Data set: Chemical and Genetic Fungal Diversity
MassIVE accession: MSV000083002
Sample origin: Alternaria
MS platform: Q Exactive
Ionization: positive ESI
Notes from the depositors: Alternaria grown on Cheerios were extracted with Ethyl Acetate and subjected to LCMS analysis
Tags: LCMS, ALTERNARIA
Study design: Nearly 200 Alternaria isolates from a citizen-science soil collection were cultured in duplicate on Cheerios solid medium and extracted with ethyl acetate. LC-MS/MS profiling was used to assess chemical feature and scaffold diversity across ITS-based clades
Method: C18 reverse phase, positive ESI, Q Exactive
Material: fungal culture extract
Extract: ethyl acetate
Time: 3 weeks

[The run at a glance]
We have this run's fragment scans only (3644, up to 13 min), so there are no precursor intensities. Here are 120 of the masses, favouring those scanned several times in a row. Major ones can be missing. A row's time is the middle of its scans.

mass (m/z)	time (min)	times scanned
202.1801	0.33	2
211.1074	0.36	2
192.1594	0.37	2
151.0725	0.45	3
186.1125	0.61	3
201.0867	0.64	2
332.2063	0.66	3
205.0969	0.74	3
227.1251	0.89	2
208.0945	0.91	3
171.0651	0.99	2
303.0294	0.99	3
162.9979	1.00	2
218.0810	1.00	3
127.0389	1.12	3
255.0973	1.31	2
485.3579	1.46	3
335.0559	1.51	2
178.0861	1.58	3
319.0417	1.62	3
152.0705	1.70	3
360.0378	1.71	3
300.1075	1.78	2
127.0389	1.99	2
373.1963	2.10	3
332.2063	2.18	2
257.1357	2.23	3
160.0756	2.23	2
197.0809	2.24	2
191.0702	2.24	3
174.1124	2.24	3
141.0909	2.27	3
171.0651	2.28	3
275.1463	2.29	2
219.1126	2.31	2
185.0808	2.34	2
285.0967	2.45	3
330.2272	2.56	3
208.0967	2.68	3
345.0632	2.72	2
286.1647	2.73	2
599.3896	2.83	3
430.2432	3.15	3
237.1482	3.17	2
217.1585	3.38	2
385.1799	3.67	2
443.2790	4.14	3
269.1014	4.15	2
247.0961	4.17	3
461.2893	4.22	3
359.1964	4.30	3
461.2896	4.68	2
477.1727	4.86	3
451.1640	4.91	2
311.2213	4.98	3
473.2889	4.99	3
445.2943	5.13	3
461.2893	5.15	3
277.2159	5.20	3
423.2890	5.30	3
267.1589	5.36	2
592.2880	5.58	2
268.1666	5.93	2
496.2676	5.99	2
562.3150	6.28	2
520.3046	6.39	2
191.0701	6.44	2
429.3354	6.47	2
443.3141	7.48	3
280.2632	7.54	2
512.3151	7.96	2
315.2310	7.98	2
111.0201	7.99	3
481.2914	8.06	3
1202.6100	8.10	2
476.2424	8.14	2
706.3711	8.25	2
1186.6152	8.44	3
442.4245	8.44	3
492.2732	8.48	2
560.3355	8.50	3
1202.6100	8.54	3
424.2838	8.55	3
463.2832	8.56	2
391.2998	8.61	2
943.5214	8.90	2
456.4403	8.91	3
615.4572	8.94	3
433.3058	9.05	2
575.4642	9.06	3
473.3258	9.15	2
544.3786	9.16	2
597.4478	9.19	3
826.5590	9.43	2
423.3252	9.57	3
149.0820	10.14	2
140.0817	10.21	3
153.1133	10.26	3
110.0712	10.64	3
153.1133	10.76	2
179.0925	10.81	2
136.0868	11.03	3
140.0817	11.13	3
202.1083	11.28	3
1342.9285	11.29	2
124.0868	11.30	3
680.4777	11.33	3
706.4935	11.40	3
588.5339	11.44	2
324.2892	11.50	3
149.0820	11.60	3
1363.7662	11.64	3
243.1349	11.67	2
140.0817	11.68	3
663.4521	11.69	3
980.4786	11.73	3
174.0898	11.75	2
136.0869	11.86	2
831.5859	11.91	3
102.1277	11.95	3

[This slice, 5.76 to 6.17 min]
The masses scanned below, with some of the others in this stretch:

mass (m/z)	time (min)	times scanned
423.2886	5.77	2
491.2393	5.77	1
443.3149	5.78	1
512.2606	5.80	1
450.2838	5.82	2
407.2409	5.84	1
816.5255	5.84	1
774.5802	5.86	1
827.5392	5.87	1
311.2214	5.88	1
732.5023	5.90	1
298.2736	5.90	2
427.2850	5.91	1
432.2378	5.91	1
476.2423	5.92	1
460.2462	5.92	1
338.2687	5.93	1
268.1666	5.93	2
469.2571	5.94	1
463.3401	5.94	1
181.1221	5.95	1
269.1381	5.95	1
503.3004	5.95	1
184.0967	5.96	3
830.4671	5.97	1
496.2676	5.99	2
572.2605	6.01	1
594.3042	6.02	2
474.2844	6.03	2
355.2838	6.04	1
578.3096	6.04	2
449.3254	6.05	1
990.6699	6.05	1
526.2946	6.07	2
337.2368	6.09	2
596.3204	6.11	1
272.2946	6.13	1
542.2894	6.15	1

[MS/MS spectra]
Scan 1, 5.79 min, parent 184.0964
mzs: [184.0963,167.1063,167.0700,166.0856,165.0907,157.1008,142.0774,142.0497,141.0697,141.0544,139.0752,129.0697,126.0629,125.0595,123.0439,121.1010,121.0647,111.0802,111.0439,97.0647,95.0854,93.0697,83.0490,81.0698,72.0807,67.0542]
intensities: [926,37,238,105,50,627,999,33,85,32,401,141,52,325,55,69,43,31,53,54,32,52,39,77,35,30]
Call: The ion is C9H14NO3+. A better scan would help confirm this.

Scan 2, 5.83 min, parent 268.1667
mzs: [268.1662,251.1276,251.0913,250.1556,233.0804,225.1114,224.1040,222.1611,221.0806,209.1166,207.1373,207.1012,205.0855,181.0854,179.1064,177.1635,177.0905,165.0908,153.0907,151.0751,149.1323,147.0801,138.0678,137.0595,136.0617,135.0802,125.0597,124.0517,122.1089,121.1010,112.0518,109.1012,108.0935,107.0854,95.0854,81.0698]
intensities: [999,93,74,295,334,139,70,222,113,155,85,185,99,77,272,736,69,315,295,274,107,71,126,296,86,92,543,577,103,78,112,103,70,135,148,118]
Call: Ion formula probably C16H23NNaO+. This ion alone may not settle the call.

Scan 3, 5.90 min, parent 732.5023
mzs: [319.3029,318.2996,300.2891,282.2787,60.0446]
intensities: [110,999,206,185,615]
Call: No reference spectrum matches. Tentative formulas, best first: C42H70NO9+, score 0.37. Fragments with one fitting formula: 60.0446 C2H6NO+.

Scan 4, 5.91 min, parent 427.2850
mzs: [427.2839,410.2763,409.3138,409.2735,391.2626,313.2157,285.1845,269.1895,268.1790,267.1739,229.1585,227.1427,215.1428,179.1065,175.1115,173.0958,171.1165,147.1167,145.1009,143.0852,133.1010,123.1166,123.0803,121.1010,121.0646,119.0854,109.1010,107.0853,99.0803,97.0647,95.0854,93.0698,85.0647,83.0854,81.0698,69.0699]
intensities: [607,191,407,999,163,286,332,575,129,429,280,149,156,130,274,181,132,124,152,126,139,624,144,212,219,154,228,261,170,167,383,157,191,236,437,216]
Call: Ion formula probably C27H39O4+. A better scan would help confirm this. Confidence 0.85.
Peak formulas, by exact mass: m/z 69.0699 C5H9+; m/z 81.0698 C6H9+; m/z 83.0854 C6H11+; m/z 85.0647 C5H9O+; m/z 93.0698 C7H9+; m/z 95.0854 C7H11+; m/z 97.0647 C6H9O+; m/z 99.0803 C6H11O+; m/z 107.0853 C8H11+; m/z 109.1010 C8H13+; m/z 119.0854 C9H11+; m/z 121.0646 C8H9O+; m/z 123.0803 C8H11O+; m/z 123.1166 C9H15+; m/z 133.1010 C10H13+; m/z 143.0852 C11H11+; m/z 145.1009 C11H13+; m/z 147.1167 C11H15+; m/z 171.1165 C13H15+; m/z 173.0958 C12H13O+; m/z 175.1115 C12H15O+; m/z 179.1065 C11H15O2+; m/z 215.1428 C15H19O+; m/z 227.1427 C16H19O+; m/z 229.1585 C16H21O+ loss of C11H18O3; m/z 267.1739 C19H23O+ loss of C8H16O3; m/z 269.1895 C19H25O+ loss of C8H14O3; m/z 285.1845 C19H25O2+ loss of C8H14O2; m/z 313.2157 C21H29O2+ loss of C6H10O2; m/z 391.2626 C27H35O2+ loss of 2 H2O; m/z 409.2735 C27H37O3+ loss of H2O; m/z 427.2839 C27H39O4+ (precursor)

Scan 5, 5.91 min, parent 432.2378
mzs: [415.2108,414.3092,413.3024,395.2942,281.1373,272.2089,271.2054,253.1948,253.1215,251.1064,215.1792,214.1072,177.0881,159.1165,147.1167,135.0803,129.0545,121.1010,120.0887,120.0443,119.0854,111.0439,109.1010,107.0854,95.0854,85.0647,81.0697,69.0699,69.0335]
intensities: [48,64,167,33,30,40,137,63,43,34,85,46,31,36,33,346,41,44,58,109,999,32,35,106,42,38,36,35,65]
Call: Tentatively Eplerenone, COC(=O)C1C=C2CC(=O)CCC2(C)C23OC2CC2(C)C(CCC24CCC(=O)O4)C13 (C24H30O6, [M+NH4]+). Confidence 0.52.
Ranked candidates for C24H30O6 [M+NH4]+: Eplerenone, COC(=O)C1C=C2CC(=O)CCC2(C)C23OC2CC2(C)C(CCC24CCC(=O)O4)C13 (52%); Dimethyldibenzylidene sorbitol, Cc1ccc(C2OC3COC(c4ccc(C)c(C)c4)OC3C(C(O)CO)O2)cc1C (14%); CCc1ccc(C2OC3COC(c4ccc(CC)cc4)OC3C(C(O)CO)O2)cc1 (4%); Cc1cc(C)cc(C2OC3COC(c4cc(C)cc(C)c4)OC3C(C(O)CO)O2)c1 (4%); something else (26%)
Peak formulas, by exact mass: m/z 69.0335 C4H5O+; m/z 95.0854 C7H11+; m/z 107.0854 C8H11+; m/z 119.0854 C9H11+; m/z 129.0545 C6H9O3+; m/z 135.0803 C9H11O+; m/z 214.1072 C10H16NO4+; m/z 215.1792 C16H23+; m/z 253.1215 C17H17O2+ loss of C7H17NO4; m/z 253.1948 C19H25+ loss of C5H9NO6; m/z 271.2054 C19H27O+ loss of C5H7NO5; m/z 415.2108 C24H31O6+ loss of NH3

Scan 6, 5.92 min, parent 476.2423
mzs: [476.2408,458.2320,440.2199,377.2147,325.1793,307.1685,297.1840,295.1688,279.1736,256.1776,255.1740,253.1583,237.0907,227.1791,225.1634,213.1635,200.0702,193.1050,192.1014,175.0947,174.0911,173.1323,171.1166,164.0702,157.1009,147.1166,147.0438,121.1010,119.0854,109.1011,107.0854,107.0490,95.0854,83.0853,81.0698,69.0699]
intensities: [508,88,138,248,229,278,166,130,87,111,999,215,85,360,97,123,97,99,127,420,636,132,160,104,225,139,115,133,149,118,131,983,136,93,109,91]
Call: The ion is C29H34NO5+. Confidence 0.98.
Peak formulas, by exact mass: m/z 69.0699 C5H9+; m/z 81.0698 C6H9+; m/z 83.0853 C6H11+; m/z 95.0854 C7H11+; m/z 107.0490 C7H7O+; m/z 107.0854 C8H11+; m/z 109.1011 C8H13+; m/z 119.0854 C9H11+; m/z 147.0438 C9H7O2+; m/z 147.1166 C11H15+; m/z 157.1009 C12H13+; m/z 164.0702 C9H10NO2+; m/z 171.1166 C13H15+; m/z 173.1323 C13H17+; m/z 174.0911 C11H12NO+; m/z 192.1014 C11H14NO2+; m/z 200.0702 C12H10NO2+; m/z 213.1635 C16H21+; m/z 225.1634 C17H21+; m/z 227.1791 C17H23+; m/z 237.0907 C16H13O2+; m/z 253.1583 C18H21O+; m/z 255.1740 C18H23O+; m/z 279.1736 C20H23O+ loss of C9H11NO4; m/z 295.1688 C20H23O2+ loss of C9H11NO3; m/z 297.1840 C20H25O2+ loss of C9H9NO3; m/z 307.1685 C21H23O2+ loss of C8H11NO3; m/z 325.1793 C21H25O3+ loss of C8H9NO2; m/z 377.2147 C28H27N+•; m/z 458.2320 C29H32NO4+ loss of H2O; m/z 476.2408 C29H34NO5+ (precursor)

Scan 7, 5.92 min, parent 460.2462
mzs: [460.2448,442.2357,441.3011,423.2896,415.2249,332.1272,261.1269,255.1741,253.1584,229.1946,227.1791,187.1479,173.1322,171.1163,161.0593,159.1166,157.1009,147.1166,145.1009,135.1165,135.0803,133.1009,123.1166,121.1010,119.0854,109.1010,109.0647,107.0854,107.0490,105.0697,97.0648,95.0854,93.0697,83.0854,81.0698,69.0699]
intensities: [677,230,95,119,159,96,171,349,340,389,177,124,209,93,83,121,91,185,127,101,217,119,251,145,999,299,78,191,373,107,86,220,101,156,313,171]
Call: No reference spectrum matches. Tentative formulas, best first: C29H34NO4+, score 0.56. If C29H34NO4+: fragments: 442.2357 C29H32NO3+, 415.2249 C28H31O3+, 332.1272 C21H18NO3+, 261.1269 C19H17O+, 255.1741 C18H23O+, 253.1584 C18H21O+, 229.1946 C17H25+, 227.1791 C17H23+, 187.1479 C14H19+, 173.1322 C13H17+, 171.1163 C13H15+, 161.0593 C10H9O2+, 159.1166 C12H15+, 157.1009 C12H13+, 147.1166 C11H15+, 145.1009 C11H13+, 135.1165 C10H15+, 135.0803 C9H11O+, 133.1009 C10H13+, 123.1166 C9H15+, 119.0854 C9H11+, 109.1010 C8H13+, 109.0647 C7H9O+, 107.0854 C8H11+, 107.0490 C7H7O+, 105.0697 C8H9+, 97.0648 C6H9O+, 95.0854 C7H11+, 93.0697 C7H9+, 83.0854 C6H11+, 81.0698 C6H9+, 69.0699 C5H9+. Mass differences fit H2O to 442.2357, CH3NO to 415.2249.

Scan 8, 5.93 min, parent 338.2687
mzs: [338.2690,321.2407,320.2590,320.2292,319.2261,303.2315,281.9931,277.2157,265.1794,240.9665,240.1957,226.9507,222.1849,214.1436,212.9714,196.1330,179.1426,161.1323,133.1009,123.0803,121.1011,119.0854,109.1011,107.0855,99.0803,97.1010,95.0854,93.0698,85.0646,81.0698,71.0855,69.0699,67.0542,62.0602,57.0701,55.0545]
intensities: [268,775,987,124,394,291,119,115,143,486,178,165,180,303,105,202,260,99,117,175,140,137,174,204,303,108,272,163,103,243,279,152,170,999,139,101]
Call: Likely the lipid NAE 18:3;O (C20H35NO3, [M+H]+). Confidence 0.77.
Peak formulas, by exact mass: m/z 55.0545 C4H7+; m/z 57.0701 C4H9+; m/z 62.0602 C2H8NO+; m/z 67.0542 C5H7+; m/z 69.0699 C5H9+; m/z 71.0855 C5H11+; m/z 81.0698 C6H9+; m/z 85.0646 C5H9O+; m/z 93.0698 C7H9+; m/z 95.0854 C7H11+; m/z 97.1010 C7H13+; m/z 99.0803 C6H11O+; m/z 107.0855 C8H11+; m/z 109.1011 C8H13+; m/z 119.0854 C9H11+; m/z 123.0803 C8H11O+; m/z 133.1009 C10H13+; m/z 161.1323 C12H17+ loss of C8H19NO3; m/z 179.1426 C12H19O+ loss of C8H17NO2; m/z 196.1330 C11H18NO2+ loss of C9H18O; m/z 214.1436 C11H20NO3+ loss of C9H16; m/z 222.1849 C14H24NO+ loss of C6H12O2; m/z 240.1957 C14H26NO2+ loss of C6H10O; m/z 265.1794 C16H25O3+ loss of C4H11N; m/z 277.2157 C18H29O2+ loss of C2H7NO; m/z 303.2315 C20H31O2+ loss of H2O + NH3; m/z 320.2590 C20H34NO2+ loss of H2O; m/z 338.2690 C20H36NO3+ (precursor)

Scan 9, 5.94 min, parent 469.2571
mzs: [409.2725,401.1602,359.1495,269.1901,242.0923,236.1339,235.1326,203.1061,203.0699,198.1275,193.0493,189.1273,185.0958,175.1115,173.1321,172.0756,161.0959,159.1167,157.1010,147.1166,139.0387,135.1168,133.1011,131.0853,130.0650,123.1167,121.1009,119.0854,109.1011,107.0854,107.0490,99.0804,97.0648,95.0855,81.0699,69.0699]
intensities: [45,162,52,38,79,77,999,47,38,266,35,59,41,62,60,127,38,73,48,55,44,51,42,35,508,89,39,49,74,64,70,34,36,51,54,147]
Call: The ion is C28H37O6+. Confidence 0.96.
Peak formulas, by exact mass: m/z 69.0699 C5H9+; m/z 81.0699 C6H9+; m/z 95.0855 C7H11+; m/z 107.0490 C7H7O+; m/z 107.0854 C8H11+; m/z 109.1011 C8H13+; m/z 119.0854 C9H11+; m/z 123.1167 C9H15+; m/z 133.1011 C10H13+; m/z 135.1168 C10H15+; m/z 139.0387 C7H7O3+; m/z 147.1166 C11H15+; m/z 157.1010 C12H13+; m/z 159.1167 C12H15+; m/z 173.1321 C13H17+; m/z 175.1115 C12H15O+; m/z 185.0958 C13H13O+; m/z 189.1273 C13H17O+; m/z 203.1061 C13H15O2+; m/z 235.1326 C14H19O3+; m/z 359.1495 C20H23O6+ loss of C8H14

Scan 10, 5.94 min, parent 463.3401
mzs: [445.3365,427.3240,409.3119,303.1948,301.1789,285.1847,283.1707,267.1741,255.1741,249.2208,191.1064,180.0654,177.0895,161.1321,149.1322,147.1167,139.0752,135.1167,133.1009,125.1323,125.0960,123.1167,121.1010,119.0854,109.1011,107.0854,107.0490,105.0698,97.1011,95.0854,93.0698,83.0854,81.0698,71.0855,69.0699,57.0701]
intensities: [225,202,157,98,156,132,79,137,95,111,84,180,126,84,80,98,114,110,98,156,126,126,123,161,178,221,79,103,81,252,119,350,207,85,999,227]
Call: The ion is C28H47O5+. Confidence 1.00.
Peak formulas, by exact mass: m/z 57.0701 C4H9+; m/z 69.0699 C5H9+; m/z 71.0855 C5H11+; m/z 81.0698 C6H9+; m/z 83.0854 C6H11+; m/z 93.0698 C7H9+; m/z 95.0854 C7H11+; m/z 97.1011 C7H13+; m/z 105.0698 C8H9+; m/z 107.0490 C7H7O+; m/z 107.0854 C8H11+; m/z 109.1011 C8H13+; m/z 119.0854 C9H11+; m/z 123.1167 C9H15+; m/z 125.0960 C8H13O+; m/z 125.1323 C9H17+; m/z 133.1009 C10H13+; m/z 135.1167 C10H15+; m/z 139.0752 C8H11O2+; m/z 147.1167 C11H15+; m/z 149.1322 C11H17+; m/z 161.1321 C12H17+; m/z 191.1064 C12H15O2+; m/z 249.2208 C17H29O+; m/z 303.1948 C19H27O3+ loss of C9H20O2

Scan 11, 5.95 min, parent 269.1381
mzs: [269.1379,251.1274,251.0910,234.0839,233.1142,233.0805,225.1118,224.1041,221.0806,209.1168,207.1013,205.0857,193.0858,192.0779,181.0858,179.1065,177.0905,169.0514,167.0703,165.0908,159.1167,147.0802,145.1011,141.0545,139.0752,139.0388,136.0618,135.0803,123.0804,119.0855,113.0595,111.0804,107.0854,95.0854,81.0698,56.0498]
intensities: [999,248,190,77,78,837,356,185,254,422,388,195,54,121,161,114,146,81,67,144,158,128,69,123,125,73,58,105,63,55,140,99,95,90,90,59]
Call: C14H21O5+; most likely C14H20O5 as [M+H]+. No structure assigned. Confidence 0.91.
Ranked candidates for C14H20O5 [M+H]+: COc1cc(C(C)=CC(C)(O)C(C)O)oc(=O)c1C (10%); Chenopodolan A, COC1=C(C)OC2OC(C)=CC(C(C)(O)C(C)O)=C12 (5%); something else (85%)
Peak formulas, by exact mass: m/z 81.0698 C6H9+ loss of C8H12O5; m/z 95.0854 C7H11+ loss of C7H10O5; m/z 107.0854 C8H11+ loss of C6H10O5; m/z 111.0804 C7H11O+ loss of C7H10O4; m/z 113.0595 C6H9O2+ loss of C8H12O3; m/z 119.0855 C9H11+ loss of C5H10O5; m/z 123.0804 C8H11O+ loss of C6H10O4; m/z 135.0803 C9H11O+ loss of C5H10O4; m/z 139.0388 C7H7O3+ loss of C7H14O2; m/z 139.0752 C8H11O2+ loss of C6H10O3; m/z 141.0545 C7H9O3+ loss of C7H12O2; m/z 145.1011 C11H13+ loss of C3H8O5; m/z 147.0802 C10H11O+ loss of C4H10O4; m/z 159.1167 C12H15+ loss of C2H6O5; m/z 165.0908 C10H13O2+ loss of C4H8O3; m/z 167.0703 C9H11O3+ loss of C5H10O2; m/z 177.0905 C11H13O2+ loss of C3H8O3; m/z 179.1065 C11H15O2+ loss of C3H6O3; m/z 181.0858 C10H13O3+ loss of C4H8O2; m/z 192.0779 C11H12O3+•; m/z 193.0858 C11H13O3+ loss of C3H8O2; m/z 205.0857 C12H13O3+; m/z 207.1013 C12H15O3+ loss of C2H6O2; m/z 209.1168 C12H17O3+ loss of C2H4O2; m/z 221.0806 C12H13O4+; m/z 224.1041 C12H16O4+•; m/z 225.1118 C12H17O4+ loss of C2H4O; m/z 251.1274 C14H19O4+ loss of H2O; m/z 269.1379 C14H21O5+ (precursor)

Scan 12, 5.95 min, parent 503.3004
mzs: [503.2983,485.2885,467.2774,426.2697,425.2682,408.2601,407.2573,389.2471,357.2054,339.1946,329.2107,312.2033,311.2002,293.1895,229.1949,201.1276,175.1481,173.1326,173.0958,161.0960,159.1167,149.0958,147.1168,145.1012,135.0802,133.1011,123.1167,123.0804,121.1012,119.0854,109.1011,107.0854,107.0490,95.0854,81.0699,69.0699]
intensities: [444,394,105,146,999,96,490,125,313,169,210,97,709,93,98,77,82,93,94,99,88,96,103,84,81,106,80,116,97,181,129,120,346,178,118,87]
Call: The ion is C29H43O7+. Confidence 0.99.
Peak formulas, by exact mass: m/z 69.0699 C5H9+; m/z 81.0699 C6H9+; m/z 95.0854 C7H11+; m/z 107.0490 C7H7O+; m/z 107.0854 C8H11+; m/z 109.1011 C8H13+; m/z 119.0854 C9H11+; m/z 123.0804 C8H11O+; m/z 123.1167 C9H15+; m/z 133.1011 C10H13+; m/z 135.0802 C9H11O+; m/z 145.1012 C11H13+; m/z 147.1168 C11H15+; m/z 149.0958 C10H13O+; m/z 159.1167 C12H15+; m/z 161.0960 C11H13O+; m/z 173.0958 C12H13O+; m/z 173.1326 C13H17+; m/z 175.1481 C13H19+; m/z 201.1276 C14H17O+; m/z 229.1949 C17H25+; m/z 293.1895 C21H25O+; m/z 311.2002 C21H27O2+ loss of C8H16O5; m/z 329.2107 C21H29O3+ loss of C8H14O4; m/z 339.1946 C22H27O3+ loss of C7H16O4; m/z 357.2054 C22H29O4+ loss of C7H14O3; m/z 389.2471 C27H33O2+; m/z 407.2573 C27H35O3+; m/z 425.2682 C27H37O4+ loss of C2H6O3; m/z 467.2774 C29H39O5+ loss of 2 H2O; m/z 485.2885 C29H41O6+ loss of H2O; m/z 503.2983 C29H43O7+ (precursor)

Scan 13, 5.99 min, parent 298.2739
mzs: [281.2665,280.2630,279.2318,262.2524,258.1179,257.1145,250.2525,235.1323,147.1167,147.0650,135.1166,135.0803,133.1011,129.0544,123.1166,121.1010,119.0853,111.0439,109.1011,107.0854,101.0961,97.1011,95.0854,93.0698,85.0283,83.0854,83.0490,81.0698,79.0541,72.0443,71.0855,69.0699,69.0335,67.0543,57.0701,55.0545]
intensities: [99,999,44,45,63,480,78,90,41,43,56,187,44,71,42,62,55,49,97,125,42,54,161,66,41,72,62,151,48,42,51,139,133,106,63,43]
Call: A weak lead: SPB 18:2;O2, C18H35NO2, [M+H]+. Confidence 0.67.
Peak formulas, by exact mass: m/z 55.0545 C4H7+; m/z 57.0701 C4H9+; m/z 67.0543 C5H7+; m/z 69.0335 C4H5O+; m/z 69.0699 C5H9+; m/z 71.0855 C5H11+; m/z 72.0443 C3H6NO+; m/z 79.0541 C6H7+; m/z 81.0698 C6H9+; m/z 83.0490 C5H7O+; m/z 83.0854 C6H11+; m/z 85.0283 C4H5O2+; m/z 93.0698 C7H9+; m/z 95.0854 C7H11+; m/z 97.1011 C7H13+; m/z 101.0961 C6H13O+ loss of C12H23NO; m/z 107.0854 C8H11+; m/z 109.1011 C8H13+ loss of C10H23NO2; m/z 111.0439 C6H7O2+; m/z 119.0853 C9H11+; m/z 123.1166 C9H15+ loss of C9H21NO2; m/z 133.1011 C10H13+; m/z 135.0803 C9H11O+; m/z 135.1166 C10H15+; m/z 147.1167 C11H15+; m/z 250.2525 C17H32N+ loss of CH4O2; m/z 262.2524 C18H32N+ loss of 2 H2O; m/z 280.2630 C18H34NO+ loss of H2O

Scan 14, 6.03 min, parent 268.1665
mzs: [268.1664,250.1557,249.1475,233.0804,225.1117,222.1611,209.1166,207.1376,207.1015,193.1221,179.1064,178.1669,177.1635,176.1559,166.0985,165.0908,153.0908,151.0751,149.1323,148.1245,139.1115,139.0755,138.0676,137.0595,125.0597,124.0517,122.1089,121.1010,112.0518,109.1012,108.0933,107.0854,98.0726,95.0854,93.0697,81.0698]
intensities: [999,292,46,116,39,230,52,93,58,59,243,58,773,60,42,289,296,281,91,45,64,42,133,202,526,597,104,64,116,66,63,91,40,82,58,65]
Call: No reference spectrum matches. Tentative formulas, best first: C11H27NO4P+, score 0.78; C13H27KNO2+, score 0.09. The first would be C11H26NO4P as [M+H]+. If C11H27NO4P+: assigned ions: 250.1557 C11H25NO3P+, 139.1115 C9H15O+, 109.1012 C8H13+, 107.0854 C8H11+, 95.0854 C7H11+, 93.0697 C7H9+, 81.0698 C6H9+. Mass differences fit H2O to 250.1557, CH2O2 to 222.1611, C6H10O4 to 122.1089.

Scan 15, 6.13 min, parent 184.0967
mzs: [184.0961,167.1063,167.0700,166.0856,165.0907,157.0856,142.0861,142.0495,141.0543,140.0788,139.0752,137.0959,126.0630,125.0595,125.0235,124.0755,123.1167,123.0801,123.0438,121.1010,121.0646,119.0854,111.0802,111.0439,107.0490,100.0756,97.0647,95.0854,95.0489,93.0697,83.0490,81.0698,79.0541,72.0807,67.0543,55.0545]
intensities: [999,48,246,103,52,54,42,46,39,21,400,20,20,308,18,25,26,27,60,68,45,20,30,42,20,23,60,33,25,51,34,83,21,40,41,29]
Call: C9H14NO3+; most likely C9H13NO3 as [M+H]+. No structure assigned. Confidence 0.93.
Ranked candidates for C9H13NO3 [M+H]+: 3-Aipta, CC(=O)C1=C(O)C(C(C)C)NC1=O (20%); something else (80%)
Peak formulas, by exact mass: m/z 55.0545 C4H7+ loss of C5H7NO3; m/z 67.0543 C5H7+ loss of C4H7NO3; m/z 72.0807 C4H10N+ loss of C5H4O3; m/z 79.0541 C6H7+ loss of C3H7NO3; m/z 81.0698 C6H9+ loss of C3H5NO3; m/z 83.0490 C5H7O+ loss of C4H7NO2; m/z 93.0697 C7H9+ loss of C2H5NO3; m/z 95.0489 C6H7O+ loss of C3H7NO2; m/z 95.0854 C7H11+ loss of C2H3NO3; m/z 97.0647 C6H9O+ loss of C3H5NO2; m/z 100.0756 C5H10NO+ loss of C4H4O2; m/z 107.0490 C7H7O+ loss of C2H7NO2; m/z 111.0439 C6H7O2+ loss of C3H7NO; m/z 111.0802 C7H11O+ loss of C2H3NO2; m/z 121.0646 C8H9O+ loss of CH5NO2; m/z 123.0438 C7H7O2+ loss of C2H7NO; m/z 123.0801 C8H11O+ loss of CH3NO2; m/z 124.0755 C7H10NO+ loss of C2H4O2; m/z 125.0235 C6H5O3+ loss of C3H9N; m/z 125.0595 C7H9O2+ loss of C2H5NO; m/z 139.0752 C8H11O2+ loss of CH3NO; m/z 141.0543 C7H9O3+ loss of C2H5N; m/z 142.0495 C6H8NO3+ loss of C3H6; m/z 142.0861 C7H12NO2+ loss of C2H2O; m/z 157.0856 C8H13O3+ loss of HCN; m/z 166.0856 C9H12NO2+ loss of H2O; m/z 167.0700 C9H11O3+ loss of NH3; m/z 184.0961 C9H14NO3+ (precursor)

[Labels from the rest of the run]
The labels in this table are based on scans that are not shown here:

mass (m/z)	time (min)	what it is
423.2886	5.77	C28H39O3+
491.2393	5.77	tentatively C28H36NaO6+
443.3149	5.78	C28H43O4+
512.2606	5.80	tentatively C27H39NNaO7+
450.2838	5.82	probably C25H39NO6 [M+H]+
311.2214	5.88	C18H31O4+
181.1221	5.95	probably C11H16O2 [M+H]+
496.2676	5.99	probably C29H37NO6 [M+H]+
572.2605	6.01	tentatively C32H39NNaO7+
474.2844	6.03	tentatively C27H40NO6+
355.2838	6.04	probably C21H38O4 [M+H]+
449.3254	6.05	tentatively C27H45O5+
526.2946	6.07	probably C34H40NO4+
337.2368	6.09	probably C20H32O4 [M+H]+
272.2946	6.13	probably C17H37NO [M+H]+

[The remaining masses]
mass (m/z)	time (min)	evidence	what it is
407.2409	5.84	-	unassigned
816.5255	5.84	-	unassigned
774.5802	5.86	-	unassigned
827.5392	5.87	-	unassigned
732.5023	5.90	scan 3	unassigned
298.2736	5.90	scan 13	tentatively SPB 18:2;O2, C18H35NO2 [M+H]+
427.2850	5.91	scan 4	tentatively C27H39O4+
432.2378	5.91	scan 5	tentatively Eplerenone, C24H30O6 [M+NH4]+
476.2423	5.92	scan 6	C29H34NO5+
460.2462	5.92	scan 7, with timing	probably [M+H-2H2O]+ of the molecule that gives 496.2676 (C29H37NO6)
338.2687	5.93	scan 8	likely NAE 18:3;O, C20H35NO3 [M+H]+
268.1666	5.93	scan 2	tentatively C16H23NNaO+
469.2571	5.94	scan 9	C28H37O6+
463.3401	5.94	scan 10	C28H47O5+
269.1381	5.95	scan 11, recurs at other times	probably C14H20O5 [M+H]+ (perhaps background, or a peak's tail)
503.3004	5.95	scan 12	C29H43O7+
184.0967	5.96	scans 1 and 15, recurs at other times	probably C9H13NO3 [M+H]+ (perhaps background, or a peak's tail)
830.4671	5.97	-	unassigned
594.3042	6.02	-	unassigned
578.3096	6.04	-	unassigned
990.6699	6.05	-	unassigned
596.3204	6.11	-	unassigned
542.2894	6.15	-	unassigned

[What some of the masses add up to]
- At 5.99 min, 2 masses probably come from one molecule, C29H37NO6: 496.2676 [M+H]+ and 460.2462 [M+H-2H2O]+.